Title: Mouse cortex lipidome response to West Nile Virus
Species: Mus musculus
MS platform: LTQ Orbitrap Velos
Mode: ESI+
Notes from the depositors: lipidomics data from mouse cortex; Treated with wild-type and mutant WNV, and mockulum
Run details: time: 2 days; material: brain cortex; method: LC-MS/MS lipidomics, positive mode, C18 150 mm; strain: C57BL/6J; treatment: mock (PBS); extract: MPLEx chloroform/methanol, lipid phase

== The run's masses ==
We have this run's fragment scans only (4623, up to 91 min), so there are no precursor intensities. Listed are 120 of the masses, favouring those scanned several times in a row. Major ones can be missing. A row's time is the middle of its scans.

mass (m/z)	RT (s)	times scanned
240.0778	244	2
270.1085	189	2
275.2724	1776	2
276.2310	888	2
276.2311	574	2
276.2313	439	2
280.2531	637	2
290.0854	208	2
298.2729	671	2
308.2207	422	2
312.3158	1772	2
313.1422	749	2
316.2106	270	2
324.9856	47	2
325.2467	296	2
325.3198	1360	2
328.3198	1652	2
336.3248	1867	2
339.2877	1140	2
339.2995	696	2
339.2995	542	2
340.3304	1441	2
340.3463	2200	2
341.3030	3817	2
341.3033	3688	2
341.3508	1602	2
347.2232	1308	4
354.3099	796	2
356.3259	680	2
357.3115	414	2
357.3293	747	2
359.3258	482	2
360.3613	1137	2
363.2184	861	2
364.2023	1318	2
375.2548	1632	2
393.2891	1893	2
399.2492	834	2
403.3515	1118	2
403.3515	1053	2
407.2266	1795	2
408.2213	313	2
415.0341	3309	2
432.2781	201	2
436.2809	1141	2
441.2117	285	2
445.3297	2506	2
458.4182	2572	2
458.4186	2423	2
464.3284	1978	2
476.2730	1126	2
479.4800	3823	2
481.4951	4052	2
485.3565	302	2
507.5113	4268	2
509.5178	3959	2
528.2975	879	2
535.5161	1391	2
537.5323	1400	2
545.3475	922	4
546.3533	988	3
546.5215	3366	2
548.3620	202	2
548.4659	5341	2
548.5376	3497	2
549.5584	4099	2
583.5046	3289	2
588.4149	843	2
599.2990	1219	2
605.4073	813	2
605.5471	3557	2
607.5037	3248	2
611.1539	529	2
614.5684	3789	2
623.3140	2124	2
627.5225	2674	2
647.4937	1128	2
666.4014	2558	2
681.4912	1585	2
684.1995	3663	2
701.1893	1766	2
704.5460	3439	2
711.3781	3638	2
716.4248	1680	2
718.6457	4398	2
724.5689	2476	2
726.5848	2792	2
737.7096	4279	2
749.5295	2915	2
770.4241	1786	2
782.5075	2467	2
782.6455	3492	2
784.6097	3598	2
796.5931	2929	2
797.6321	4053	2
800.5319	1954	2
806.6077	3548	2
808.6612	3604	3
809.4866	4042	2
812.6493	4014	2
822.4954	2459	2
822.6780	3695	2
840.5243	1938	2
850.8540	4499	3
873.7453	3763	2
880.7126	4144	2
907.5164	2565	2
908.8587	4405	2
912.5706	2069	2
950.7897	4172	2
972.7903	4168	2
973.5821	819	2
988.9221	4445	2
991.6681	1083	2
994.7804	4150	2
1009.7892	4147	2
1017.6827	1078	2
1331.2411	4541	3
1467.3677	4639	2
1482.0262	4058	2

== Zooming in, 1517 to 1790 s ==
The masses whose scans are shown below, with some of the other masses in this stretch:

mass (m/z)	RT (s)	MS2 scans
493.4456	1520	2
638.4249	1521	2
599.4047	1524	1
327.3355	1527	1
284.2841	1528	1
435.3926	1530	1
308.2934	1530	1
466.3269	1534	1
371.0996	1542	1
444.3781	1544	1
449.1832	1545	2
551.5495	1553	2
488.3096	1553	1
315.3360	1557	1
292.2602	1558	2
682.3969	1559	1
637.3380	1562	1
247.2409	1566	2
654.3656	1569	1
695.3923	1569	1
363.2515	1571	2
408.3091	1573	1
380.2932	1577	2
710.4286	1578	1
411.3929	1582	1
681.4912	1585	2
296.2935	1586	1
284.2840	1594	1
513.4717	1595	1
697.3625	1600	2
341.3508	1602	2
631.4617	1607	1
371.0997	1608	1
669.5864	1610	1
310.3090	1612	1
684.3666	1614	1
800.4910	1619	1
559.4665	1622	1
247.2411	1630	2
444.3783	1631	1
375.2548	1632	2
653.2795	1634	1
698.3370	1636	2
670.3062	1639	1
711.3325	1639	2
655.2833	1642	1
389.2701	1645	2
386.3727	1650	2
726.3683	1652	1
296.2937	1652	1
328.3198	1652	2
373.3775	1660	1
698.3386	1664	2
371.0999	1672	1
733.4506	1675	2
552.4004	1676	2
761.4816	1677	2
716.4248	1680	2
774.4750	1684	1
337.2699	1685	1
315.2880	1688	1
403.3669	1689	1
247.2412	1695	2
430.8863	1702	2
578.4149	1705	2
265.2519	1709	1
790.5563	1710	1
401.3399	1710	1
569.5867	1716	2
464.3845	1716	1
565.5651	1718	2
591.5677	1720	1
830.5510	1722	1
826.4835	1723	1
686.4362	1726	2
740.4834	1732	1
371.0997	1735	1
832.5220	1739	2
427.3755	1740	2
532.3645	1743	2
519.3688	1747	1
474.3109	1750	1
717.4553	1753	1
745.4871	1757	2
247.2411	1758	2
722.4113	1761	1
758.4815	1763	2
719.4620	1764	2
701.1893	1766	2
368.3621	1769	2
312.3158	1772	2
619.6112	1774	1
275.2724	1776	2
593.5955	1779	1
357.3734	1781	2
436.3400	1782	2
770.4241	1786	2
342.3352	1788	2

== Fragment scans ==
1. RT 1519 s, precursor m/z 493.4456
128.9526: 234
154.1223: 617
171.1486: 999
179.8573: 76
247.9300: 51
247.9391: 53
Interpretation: Candidate ion formulas, none certain: C29H57N4O2+ 0.17. By mass alone: 154.1223 C9H16NO+.

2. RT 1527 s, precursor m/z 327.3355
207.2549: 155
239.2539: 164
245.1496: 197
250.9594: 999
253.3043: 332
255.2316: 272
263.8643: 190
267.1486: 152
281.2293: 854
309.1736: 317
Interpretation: Ion formula C20H43N2O+; adduct and structure open. This scan alone may not settle the call. Some main peaks are unassigned, so the spectrum may be mixed.

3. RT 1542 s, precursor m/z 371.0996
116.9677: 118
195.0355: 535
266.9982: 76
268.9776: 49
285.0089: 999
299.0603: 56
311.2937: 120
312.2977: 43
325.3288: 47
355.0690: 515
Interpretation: Reads as siloxane background ion.

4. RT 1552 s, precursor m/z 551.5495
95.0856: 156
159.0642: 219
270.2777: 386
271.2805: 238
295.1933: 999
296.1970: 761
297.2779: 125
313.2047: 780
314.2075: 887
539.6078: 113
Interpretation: Tentative composition C35H71N2O2+. This scan alone may not settle the call.

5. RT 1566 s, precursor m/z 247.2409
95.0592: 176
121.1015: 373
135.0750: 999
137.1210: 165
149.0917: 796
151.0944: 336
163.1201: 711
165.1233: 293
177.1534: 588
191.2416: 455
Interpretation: Ion formula C18H31+; adduct and structure open. This scan alone may not settle the call. Some main peaks are unassigned, so the spectrum may be mixed.

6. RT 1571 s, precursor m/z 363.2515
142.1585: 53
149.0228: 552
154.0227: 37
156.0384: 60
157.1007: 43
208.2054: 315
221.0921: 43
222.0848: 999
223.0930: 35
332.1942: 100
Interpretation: Ion formula C22H35O4+; adduct and structure open. This scan alone may not settle the call.

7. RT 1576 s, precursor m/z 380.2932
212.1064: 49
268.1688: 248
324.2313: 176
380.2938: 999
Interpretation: Peaks explained: 324.2313 C22H30NO+, 268.1688 C18H22NO+. Ion C26H38NO+, likely [M+H]+ of C26H37NO; structure open.
Candidates for C26H37NO [M+H]+, with the chance of each:
- 2-phenyl-N-(2,4,6-tritert-butylphenyl)acetamide, CC(C)(C)c1cc(C(C)(C)C)c(NC(=O)Cc2ccccc2)c(C(C)(C)C)c1 (22%)
- Cc1ccc(C(=O)Nc2c(C(C)(C)C)cc(C(C)(C)C)cc2C(C)(C)C)cc1 (in silico) (4%)
- other (74%)

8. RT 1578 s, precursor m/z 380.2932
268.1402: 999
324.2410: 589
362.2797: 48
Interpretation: Ion formula C26H38NO+; adduct and structure open. This scan alone may not settle the call.

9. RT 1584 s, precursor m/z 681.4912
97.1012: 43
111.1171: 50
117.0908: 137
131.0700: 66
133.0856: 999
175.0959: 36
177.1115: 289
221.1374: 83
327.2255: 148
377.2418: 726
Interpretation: By mass alone: 133.0856 C6H13O3+, 131.0700 C6H11O3+, 117.0908 C6H13O2+. Often a marker: 133.0856 (polyethylene glycol unit); isomers are possible.

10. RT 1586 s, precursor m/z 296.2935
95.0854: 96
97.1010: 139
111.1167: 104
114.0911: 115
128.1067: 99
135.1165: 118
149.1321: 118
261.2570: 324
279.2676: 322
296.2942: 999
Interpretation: Assigned ions: 279.2676 C19H35O+, 261.2570 C19H33+, 97.1010 C7H13+. Ion formula C19H38NO+; adduct and structure open.

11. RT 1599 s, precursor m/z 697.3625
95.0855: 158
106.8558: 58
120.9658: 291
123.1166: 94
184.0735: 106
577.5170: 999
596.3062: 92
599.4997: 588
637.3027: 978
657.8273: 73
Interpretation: By mass alone: 123.1166 C9H15+, 95.0855 C7H11+.

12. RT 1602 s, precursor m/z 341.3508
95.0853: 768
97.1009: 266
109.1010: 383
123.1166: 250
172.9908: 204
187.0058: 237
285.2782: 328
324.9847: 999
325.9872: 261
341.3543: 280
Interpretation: Assigned ions: 123.1166 C9H15+, 109.1010 C8H13+, 97.1009 C7H13+, 95.0853 C7H11+. Tentative composition C21H45N2O+.
Candidates for C21H44N2O [M+H]+, with the chance of each:
- N-[3-(dimethylamino)propyl]hexadecanamide, CCCCCCCCCCCCCCCC(=O)NCCCN(C)C (14%)
- other (86%)

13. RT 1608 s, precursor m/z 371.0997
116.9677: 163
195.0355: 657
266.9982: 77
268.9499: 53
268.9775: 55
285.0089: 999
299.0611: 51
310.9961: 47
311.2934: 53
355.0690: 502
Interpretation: Reads as siloxane background ion.

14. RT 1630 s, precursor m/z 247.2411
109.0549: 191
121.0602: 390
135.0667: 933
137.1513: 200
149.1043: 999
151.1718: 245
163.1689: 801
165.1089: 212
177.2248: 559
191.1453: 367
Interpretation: Ion formula C18H31+; adduct and structure open. This scan alone may not settle the call. Some main peaks are unassigned, so the spectrum may be mixed.

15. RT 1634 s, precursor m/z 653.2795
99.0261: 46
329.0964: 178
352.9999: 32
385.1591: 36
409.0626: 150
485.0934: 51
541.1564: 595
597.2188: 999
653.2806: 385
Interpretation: Candidate ion formulas, none certain: C36H42N2NaO8+ 0.14. Precursor loses C4H8 to 597.2188.

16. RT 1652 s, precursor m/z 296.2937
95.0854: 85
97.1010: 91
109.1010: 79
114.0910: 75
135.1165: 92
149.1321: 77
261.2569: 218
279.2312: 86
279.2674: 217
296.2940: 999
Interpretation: Peaks explained: 279.2674 C19H35O+, 261.2569 C19H33+, 135.1165 C10H15+, 97.1010 C7H13+. Ion formula C19H38NO+; adduct and structure open.

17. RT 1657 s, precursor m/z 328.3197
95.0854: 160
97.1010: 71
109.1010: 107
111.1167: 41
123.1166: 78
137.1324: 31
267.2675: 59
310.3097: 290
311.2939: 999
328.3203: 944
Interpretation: Peaks explained: 311.2939 C20H39O2+, 310.3097 C20H40NO+, 123.1166 C9H15+, 109.1010 C8H13+, 97.1010 C7H13+, 95.0854 C7H11+. [M+H]+ of C20H41NO2; probably NAE 18:0, CCCCCCCCCCCCCCCCCC(=O)NCCO or a near isomer.

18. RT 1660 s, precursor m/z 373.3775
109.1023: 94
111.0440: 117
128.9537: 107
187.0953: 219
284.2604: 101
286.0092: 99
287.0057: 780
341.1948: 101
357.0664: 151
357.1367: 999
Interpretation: By mass alone: 111.0440 C6H7O2+.

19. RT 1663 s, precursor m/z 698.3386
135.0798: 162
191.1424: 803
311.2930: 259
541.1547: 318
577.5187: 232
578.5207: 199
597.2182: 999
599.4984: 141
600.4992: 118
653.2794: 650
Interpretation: Unassigned.

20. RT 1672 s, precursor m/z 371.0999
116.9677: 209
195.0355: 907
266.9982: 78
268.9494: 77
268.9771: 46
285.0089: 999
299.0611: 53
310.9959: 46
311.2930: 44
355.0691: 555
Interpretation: Reads as siloxane background ion.

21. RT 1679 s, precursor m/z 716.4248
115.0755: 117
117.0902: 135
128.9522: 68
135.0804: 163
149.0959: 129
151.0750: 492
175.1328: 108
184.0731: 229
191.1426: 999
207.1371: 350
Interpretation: Assigned product ions: 207.1371 C13H19O2+, 191.1426 C13H19O+, 151.0750 C9H11O2+. Tentative composition C42H58N3O7+.

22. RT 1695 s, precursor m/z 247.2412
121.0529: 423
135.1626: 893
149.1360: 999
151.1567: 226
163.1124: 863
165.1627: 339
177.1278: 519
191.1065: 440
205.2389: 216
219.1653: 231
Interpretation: Ion formula C18H31+; adduct and structure open. This scan alone may not settle the call. Some main peaks are unassigned, so the spectrum may be mixed.

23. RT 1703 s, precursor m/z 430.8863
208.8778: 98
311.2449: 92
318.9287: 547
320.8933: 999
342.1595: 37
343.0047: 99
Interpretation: Reads as inorganic or metal-containing ion. This scan alone may not settle the call.

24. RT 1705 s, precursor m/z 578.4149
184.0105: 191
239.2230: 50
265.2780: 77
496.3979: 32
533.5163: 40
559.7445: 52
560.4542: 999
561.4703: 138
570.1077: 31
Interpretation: Ion formula C30H61NO7P+; adduct and structure open. This scan alone may not settle the call. Some main peaks are unassigned, so the spectrum may be mixed.

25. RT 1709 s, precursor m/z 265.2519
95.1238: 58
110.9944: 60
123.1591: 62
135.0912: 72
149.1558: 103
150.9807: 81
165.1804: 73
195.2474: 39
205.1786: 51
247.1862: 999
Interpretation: Ion formula C18H33O+; adduct and structure open. This scan alone may not settle the call. Some main peaks are unassigned, so the spectrum may be mixed.

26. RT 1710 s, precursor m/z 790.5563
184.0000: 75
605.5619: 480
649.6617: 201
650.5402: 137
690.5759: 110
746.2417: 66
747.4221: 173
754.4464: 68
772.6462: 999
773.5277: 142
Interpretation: Tentative composition C42H81NO10P+. This scan alone may not settle the call.

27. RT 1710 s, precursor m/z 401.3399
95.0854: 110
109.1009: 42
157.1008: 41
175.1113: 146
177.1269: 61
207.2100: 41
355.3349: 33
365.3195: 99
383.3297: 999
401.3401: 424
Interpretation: Fragments: 383.3297 C27H43O+, 365.3195 C27H41+, 175.1113 C12H15O+, 95.0854 C7H11+. Ion formula C27H45O2+; adduct and structure open. Likely class: Steroids and steroid derivatives.

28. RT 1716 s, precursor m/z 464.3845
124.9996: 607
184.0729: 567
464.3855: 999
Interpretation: Fragments: 184.0729 C5H15NO4P+, 124.9996 C2H6O4P+. Ion formula C25H55NO4P+; adduct and structure open.

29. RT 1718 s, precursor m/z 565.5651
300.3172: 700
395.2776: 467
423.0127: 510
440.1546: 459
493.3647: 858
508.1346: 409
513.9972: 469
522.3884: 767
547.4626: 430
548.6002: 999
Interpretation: Ion formula C36H73N2O2+; adduct and structure open. This scan alone may not settle the call.

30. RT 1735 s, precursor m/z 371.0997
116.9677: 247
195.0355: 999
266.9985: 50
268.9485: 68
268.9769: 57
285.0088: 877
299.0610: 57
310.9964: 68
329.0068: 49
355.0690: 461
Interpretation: Reads as siloxane background ion.

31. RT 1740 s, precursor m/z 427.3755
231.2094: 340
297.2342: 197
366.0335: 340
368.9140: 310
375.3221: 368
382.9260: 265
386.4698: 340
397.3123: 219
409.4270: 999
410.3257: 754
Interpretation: Ion formula C26H51O4+; adduct and structure open. This scan alone may not settle the call.

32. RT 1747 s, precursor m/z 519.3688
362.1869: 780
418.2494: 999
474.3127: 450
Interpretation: Candidate ion formulas, none certain: C30H52N2O3P+ 0.11. Precursor loses C2H7N to 474.3127.

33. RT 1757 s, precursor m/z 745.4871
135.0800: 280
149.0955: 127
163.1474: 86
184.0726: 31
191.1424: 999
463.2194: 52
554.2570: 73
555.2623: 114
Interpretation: Candidate ion formulas, none certain: C43H69O10+ 0.17; C35H75N2O10P2+ 0.08. By mass alone: 163.1474 C12H19+.

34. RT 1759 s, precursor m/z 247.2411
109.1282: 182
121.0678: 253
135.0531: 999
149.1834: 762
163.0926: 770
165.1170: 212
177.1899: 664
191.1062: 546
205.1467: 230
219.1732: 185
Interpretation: Ion formula C18H31+; adduct and structure open. This scan alone may not settle the call. Some main peaks are unassigned, so the spectrum may be mixed.

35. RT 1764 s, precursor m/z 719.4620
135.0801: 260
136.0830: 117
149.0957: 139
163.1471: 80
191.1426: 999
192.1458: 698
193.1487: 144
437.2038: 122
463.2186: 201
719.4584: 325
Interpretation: By mass alone: 163.1471 C12H19+, 149.0957 C10H13O+, 135.0801 C9H11O+.

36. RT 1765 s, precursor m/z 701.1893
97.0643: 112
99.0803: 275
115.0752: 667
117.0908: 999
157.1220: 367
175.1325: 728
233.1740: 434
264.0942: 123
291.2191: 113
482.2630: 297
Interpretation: By mass alone: 157.1220 C9H17O2+, 117.0908 C6H13O2+, 115.0752 C6H11O2+, 99.0803 C6H11O+.

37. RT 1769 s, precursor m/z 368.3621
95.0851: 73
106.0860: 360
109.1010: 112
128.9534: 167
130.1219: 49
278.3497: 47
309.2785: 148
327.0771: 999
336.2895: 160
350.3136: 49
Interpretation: By mass alone: 109.1010 C8H13+, 106.0860 C4H12NO2+, 95.0851 C7H11+.

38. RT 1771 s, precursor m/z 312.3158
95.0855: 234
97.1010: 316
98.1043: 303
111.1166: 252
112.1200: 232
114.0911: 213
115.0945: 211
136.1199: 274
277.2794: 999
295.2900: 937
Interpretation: Precursor loses NH3 to 295.2900, H2O + NH3 to 277.2794. By mass alone: 111.1166 C8H15+, 97.1010 C7H13+, 95.0855 C7H11+.

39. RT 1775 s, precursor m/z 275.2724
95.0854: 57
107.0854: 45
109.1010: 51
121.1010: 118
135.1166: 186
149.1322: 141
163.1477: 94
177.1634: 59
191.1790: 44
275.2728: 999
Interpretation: Fragment formulas: 163.1477 C12H19+, 149.1322 C11H17+, 135.1166 C10H15+, 121.1010 C9H13+. Ion formula C20H35+; adduct and structure open. Likely class: Unsaturated hydrocarbons.

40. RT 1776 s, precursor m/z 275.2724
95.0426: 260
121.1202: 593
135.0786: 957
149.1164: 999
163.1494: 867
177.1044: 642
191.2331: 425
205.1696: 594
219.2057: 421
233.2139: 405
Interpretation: Ion formula C20H35+; adduct and structure open. This scan alone may not settle the call. Some main peaks are unassigned, so the spectrum may be mixed.

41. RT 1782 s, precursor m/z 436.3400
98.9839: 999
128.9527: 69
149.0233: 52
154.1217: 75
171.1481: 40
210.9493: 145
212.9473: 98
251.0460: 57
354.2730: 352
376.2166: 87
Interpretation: Tentative composition C26H46NO4+. This scan alone may not settle the call. Some main peaks are unassigned, so the spectrum may be mixed.

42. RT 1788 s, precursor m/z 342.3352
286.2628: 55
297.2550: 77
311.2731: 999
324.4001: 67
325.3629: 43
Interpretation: Tentative composition C21H44NO2+. Some main peaks are unassigned, so the spectrum may be mixed.

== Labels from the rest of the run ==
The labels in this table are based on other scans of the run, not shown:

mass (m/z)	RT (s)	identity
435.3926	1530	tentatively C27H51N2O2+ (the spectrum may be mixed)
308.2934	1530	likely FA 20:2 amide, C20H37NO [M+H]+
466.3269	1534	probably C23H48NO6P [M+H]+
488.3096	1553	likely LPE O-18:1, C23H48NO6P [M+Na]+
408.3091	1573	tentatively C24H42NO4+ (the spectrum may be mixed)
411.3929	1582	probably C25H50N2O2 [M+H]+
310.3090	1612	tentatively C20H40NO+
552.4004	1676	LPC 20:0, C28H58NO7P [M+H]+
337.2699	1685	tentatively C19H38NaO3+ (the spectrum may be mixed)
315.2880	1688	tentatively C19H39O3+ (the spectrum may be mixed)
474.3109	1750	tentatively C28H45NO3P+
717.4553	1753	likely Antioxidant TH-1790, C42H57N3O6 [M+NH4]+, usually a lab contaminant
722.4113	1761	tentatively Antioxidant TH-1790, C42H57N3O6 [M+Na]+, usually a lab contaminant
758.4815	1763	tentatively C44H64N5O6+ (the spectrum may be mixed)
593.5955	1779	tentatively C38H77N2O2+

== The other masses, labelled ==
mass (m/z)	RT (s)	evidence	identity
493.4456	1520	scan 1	unknown
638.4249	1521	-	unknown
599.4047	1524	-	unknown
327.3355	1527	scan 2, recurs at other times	probably C20H43N2O+ (the spectrum may be mixed) (perhaps background, or a peak's tail)
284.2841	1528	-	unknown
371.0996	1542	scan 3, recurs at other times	probably a siloxane background ion (perhaps background, or a peak's tail)
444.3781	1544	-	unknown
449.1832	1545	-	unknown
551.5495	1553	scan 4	tentatively C35H71N2O2+
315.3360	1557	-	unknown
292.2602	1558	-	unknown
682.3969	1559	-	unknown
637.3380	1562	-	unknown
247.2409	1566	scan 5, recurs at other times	probably C18H31+ (the spectrum may be mixed) (perhaps background, or a peak's tail)
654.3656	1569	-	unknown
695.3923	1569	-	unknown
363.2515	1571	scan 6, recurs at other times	probably C22H35O4+ (perhaps background, or a peak's tail)
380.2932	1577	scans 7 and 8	probably C26H37NO [M+H]+
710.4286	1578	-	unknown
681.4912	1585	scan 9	unknown
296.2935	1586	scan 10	C19H38NO+
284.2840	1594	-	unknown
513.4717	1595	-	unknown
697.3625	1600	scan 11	unknown
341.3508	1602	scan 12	tentatively C21H45N2O+
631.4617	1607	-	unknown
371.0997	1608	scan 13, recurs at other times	probably a siloxane background ion (perhaps background, or a peak's tail)
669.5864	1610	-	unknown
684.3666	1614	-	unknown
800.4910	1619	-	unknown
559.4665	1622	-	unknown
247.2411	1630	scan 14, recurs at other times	probably C18H31+ (the spectrum may be mixed) (perhaps background, or a peak's tail)
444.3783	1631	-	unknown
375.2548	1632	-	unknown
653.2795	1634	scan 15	unknown
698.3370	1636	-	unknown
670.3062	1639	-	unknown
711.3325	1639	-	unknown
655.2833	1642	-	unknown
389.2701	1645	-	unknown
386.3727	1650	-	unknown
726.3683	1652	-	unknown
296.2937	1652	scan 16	C19H38NO+
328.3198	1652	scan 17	likely NAE 18:0 or an isomer, C20H41NO2 [M+H]+
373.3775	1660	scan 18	unknown
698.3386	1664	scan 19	unknown
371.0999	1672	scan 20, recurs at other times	probably a siloxane background ion (perhaps background, or a peak's tail)
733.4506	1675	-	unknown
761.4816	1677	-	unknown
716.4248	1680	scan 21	tentatively C42H58N3O7+
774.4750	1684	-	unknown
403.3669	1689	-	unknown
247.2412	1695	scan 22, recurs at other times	probably C18H31+ (the spectrum may be mixed) (perhaps background, or a peak's tail)
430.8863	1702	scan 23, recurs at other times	probably an inorganic or metal-containing ion (perhaps background, or a peak's tail)
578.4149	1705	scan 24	probably C30H61NO7P+ (the spectrum may be mixed)
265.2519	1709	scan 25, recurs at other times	probably C18H33O+ (the spectrum may be mixed) (perhaps background, or a peak's tail)
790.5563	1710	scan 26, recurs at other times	tentatively C42H81NO10P+ (perhaps background, or a peak's tail)
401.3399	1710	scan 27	C27H45O2+
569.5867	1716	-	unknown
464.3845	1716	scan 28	C25H55NO4P+
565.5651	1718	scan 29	probably C36H73N2O2+
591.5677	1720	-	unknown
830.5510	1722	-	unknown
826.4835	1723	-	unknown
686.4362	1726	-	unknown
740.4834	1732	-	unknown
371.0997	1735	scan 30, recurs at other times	probably a siloxane background ion (perhaps background, or a peak's tail)
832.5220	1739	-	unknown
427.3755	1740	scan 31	probably C26H51O4+
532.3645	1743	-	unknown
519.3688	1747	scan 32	unknown
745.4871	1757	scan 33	unknown
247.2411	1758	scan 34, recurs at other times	probably C18H31+ (the spectrum may be mixed) (perhaps background, or a peak's tail)
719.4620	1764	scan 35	unknown
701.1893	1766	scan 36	unknown
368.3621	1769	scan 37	unknown
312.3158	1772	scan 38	unknown
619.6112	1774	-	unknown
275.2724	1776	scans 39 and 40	C20H35+
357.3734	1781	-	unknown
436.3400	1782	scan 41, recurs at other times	tentatively C26H46NO4+ (the spectrum may be mixed) (perhaps background, or a peak's tail)
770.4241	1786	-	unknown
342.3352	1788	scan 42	tentatively C21H44NO2+ (the spectrum may be mixed)